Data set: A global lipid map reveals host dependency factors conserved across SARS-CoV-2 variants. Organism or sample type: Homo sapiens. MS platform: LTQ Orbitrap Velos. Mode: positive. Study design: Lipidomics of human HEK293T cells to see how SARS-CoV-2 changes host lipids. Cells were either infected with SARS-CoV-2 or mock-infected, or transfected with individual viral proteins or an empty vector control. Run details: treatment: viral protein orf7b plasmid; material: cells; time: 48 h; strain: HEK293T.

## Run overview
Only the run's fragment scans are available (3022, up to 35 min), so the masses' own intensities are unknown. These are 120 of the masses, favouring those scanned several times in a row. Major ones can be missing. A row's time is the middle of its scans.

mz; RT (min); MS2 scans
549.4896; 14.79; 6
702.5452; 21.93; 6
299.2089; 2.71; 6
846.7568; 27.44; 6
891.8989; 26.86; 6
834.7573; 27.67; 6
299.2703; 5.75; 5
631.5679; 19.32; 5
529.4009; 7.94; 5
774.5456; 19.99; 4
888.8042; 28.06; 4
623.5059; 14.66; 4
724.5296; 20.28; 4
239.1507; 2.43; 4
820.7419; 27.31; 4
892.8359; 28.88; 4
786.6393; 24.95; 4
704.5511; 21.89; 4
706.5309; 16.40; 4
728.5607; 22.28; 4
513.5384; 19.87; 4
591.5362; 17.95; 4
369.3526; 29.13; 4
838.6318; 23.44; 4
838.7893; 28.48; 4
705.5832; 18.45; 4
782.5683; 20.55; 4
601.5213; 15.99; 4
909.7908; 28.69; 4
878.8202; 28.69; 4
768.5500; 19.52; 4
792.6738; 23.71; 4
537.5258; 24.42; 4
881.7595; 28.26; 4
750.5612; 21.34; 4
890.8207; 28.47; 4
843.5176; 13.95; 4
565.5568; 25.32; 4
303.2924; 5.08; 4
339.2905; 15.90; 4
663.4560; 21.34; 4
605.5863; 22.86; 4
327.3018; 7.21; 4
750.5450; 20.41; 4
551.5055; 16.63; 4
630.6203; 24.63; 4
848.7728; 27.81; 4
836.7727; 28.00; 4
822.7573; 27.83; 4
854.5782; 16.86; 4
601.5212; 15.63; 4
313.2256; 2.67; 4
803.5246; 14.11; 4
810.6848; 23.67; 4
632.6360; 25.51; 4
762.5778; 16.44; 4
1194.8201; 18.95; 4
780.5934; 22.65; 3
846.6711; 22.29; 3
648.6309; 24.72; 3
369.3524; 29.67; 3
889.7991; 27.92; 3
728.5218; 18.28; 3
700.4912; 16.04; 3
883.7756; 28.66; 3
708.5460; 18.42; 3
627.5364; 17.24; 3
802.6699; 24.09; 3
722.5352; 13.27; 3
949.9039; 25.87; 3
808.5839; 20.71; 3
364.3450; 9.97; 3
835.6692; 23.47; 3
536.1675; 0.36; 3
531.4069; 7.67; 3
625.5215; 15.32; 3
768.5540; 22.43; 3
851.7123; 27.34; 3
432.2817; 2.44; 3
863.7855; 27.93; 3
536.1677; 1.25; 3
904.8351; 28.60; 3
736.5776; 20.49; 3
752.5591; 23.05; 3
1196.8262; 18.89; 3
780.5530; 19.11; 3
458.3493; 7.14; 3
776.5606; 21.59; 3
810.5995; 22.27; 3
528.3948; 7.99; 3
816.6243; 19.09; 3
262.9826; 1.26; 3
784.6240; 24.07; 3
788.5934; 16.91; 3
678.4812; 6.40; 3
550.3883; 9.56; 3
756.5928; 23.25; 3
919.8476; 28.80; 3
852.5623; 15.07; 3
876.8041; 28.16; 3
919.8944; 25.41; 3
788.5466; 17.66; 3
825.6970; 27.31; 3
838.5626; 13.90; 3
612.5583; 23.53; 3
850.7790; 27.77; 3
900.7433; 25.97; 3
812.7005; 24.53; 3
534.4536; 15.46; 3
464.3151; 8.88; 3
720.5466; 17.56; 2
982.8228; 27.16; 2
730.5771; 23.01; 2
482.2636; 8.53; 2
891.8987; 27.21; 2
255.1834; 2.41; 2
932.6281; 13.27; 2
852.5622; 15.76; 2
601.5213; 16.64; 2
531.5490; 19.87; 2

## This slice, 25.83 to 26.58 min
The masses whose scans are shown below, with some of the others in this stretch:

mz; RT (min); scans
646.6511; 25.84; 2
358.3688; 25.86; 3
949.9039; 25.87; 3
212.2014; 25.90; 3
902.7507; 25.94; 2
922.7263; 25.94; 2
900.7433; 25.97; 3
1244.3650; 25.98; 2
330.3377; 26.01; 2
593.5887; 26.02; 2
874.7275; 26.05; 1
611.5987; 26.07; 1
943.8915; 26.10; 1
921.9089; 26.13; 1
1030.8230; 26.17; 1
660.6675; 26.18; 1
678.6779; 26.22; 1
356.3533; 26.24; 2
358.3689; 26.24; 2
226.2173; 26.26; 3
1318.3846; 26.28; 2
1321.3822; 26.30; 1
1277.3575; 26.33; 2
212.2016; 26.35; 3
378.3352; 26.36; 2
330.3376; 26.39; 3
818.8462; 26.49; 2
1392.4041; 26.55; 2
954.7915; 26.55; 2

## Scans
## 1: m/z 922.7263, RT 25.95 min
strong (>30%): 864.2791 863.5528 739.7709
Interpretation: Ion formula probably C52H102NNaO8P+. This ion alone may not settle the call. Some main peaks are unassigned, so the spectrum may be mixed.

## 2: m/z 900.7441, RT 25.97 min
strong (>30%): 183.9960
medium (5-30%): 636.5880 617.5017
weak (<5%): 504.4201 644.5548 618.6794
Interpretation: Likely formula C52H102NO8P ([M+H]+, ion C52H103NO8P+). This scan alone may not settle the call.
Fragment ions:
  504.4201 C28H59NO4P+

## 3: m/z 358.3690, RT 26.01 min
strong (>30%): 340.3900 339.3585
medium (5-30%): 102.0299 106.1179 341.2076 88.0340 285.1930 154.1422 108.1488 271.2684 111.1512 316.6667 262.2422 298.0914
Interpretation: Ion formula probably C22H48NO2+. This scan alone may not settle the call. Some main peaks are unassigned, so the spectrum may be mixed.

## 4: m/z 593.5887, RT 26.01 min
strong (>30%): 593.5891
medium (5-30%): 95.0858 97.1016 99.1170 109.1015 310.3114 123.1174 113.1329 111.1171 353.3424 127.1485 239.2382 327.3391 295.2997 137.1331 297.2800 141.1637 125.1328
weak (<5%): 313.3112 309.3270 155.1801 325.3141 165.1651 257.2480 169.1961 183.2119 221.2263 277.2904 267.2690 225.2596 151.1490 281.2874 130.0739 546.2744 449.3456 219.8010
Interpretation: Candidate ion formulas, none certain: C39H77O3+, score 0.81. Top candidate: [M+H]+ of C39H76O3. Assuming C39H77O3+: assigned product ions: 353.3424 C23H45O2+, 313.3112 C20H41O2+, 297.2800 C19H37O2+, 295.2997 C20H39O+, 277.2904 C20H37+, 267.2690 C18H35O+, 257.2480 C16H33O2+, 239.2382 C16H31O+, 221.2263 C16H29+, 183.2119 C13H27+, 169.1961 C12H25+, 165.1651 C12H21+, 155.1801 C11H23+, 151.1490 C11H19+, 141.1637 C10H21+, 137.1331 C10H17+, 127.1485 C9H19+, 125.1328 C9H17+, 123.1174 C9H15+, 113.1329 C8H17+, 111.1171 C8H15+, 109.1015 C8H13+, 99.1170 C7H15+, 97.1016 C7H13+, 95.0858 C7H11+. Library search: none.

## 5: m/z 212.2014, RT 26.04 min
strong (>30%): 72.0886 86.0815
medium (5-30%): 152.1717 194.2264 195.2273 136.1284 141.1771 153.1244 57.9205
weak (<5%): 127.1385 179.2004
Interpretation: Ion formula probably C13H26NO+. Some main peaks are unassigned, so the spectrum may be mixed.

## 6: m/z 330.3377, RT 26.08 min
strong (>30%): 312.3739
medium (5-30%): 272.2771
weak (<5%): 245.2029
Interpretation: Ion formula probably C20H44NO2+. Some main peaks are unassigned, so the spectrum may be mixed.

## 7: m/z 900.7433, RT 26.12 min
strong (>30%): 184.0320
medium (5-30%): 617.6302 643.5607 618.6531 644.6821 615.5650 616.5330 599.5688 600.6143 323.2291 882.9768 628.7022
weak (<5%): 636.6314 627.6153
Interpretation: The ion is C52H103NO8P+. This scan alone may not settle the call.

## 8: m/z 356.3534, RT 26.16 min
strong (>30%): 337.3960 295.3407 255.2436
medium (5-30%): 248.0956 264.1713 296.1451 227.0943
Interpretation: The ion is C22H46NO2+. Some main peaks are unassigned, so the spectrum may be mixed.

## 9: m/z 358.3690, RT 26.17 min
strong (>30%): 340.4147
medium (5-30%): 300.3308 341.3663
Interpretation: Ion formula probably C22H48NO2+. Some main peaks are unassigned, so the spectrum may be mixed.

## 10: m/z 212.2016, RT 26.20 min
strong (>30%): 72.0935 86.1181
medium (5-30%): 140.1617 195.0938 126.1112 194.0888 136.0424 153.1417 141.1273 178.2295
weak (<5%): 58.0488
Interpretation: Ion formula probably C13H26NO+. Some main peaks are unassigned, so the spectrum may be mixed.

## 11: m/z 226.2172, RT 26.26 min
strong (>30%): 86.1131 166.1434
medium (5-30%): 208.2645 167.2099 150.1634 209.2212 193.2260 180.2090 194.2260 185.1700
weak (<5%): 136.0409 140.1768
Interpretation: Ion formula probably C14H28NO+. This scan alone may not settle the call. Some main peaks are unassigned, so the spectrum may be mixed.

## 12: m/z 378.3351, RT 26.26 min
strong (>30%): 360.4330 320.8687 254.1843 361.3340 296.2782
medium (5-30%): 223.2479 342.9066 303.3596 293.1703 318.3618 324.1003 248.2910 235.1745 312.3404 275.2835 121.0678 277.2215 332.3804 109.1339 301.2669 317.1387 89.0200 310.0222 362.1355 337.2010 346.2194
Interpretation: The ion is C22H45NNaO2+. This ion alone may not settle the call. Some main peaks are unassigned, so the spectrum may be mixed.

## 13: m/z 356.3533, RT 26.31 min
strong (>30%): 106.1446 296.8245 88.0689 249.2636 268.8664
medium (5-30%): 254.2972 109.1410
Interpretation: The ion is C22H46NO2+. Some main peaks are unassigned, so the spectrum may be mixed.

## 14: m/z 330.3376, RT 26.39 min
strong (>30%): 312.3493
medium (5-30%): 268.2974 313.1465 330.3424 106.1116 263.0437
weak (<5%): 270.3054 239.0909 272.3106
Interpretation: Ion formula probably C20H44NO2+. Some main peaks are unassigned, so the spectrum may be mixed.

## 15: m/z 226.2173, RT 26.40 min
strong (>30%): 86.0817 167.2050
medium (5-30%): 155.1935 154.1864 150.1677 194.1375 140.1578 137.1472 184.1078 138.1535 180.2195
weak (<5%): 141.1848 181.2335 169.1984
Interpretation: The ion is C14H28NO+. This scan alone may not settle the call. Some main peaks are unassigned, so the spectrum may be mixed.

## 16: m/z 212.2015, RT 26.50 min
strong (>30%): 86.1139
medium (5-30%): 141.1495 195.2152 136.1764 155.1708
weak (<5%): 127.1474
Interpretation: The ion is C13H26NO+. This scan alone may not settle the call. Some main peaks are unassigned, so the spectrum may be mixed.

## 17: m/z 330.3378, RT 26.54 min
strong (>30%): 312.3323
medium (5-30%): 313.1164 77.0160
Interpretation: Ion formula probably C20H44NO2+. Some main peaks are unassigned, so the spectrum may be mixed.

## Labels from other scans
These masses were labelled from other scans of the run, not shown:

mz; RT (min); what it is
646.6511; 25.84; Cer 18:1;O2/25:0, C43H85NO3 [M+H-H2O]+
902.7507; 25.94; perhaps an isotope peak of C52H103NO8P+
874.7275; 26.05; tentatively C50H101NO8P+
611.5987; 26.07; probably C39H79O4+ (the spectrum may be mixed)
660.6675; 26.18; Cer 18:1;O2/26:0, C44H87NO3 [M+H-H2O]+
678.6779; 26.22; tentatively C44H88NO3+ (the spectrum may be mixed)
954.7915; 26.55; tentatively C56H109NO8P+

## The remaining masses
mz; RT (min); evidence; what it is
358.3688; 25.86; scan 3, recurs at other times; tentatively C22H48NO2+ (the spectrum may be mixed) (perhaps background, or a peak's tail)
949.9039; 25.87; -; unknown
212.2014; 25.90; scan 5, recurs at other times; tentatively C13H26NO+ (the spectrum may be mixed) (perhaps background, or a peak's tail)
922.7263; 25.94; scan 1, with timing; probably [M+Na]+ of the molecule that gives 900.7433 (C52H102NO8P)
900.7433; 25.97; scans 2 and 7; probably C52H102NO8P [M+H]+
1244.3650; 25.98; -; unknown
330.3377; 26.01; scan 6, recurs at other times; tentatively C20H44NO2+ (the spectrum may be mixed) (perhaps background, or a peak's tail)
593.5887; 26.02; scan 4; unknown
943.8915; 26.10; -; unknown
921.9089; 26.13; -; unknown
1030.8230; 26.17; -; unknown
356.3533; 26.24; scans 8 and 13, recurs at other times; probably C22H46NO2+ (the spectrum may be mixed) (perhaps background, or a peak's tail)
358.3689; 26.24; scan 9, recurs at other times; tentatively C22H48NO2+ (the spectrum may be mixed) (perhaps background, or a peak's tail)
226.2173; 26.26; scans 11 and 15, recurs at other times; tentatively C14H28NO+ (the spectrum may be mixed) (perhaps background, or a peak's tail)
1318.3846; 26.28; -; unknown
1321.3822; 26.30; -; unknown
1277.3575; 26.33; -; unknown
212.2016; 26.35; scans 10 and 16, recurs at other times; tentatively C13H26NO+ (the spectrum may be mixed) (perhaps background, or a peak's tail)
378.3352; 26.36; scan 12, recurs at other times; probably C22H45NNaO2+ (the spectrum may be mixed) (perhaps background, or a peak's tail)
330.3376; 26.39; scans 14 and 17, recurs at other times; tentatively C20H44NO2+ (the spectrum may be mixed) (perhaps background, or a peak's tail)
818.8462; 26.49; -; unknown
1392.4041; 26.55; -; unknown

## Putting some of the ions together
- At 25.97 min, 2 masses probably come from one molecule, C52H102NO8P: 900.7433 [M+H]+ and 922.7263 [M+Na]+.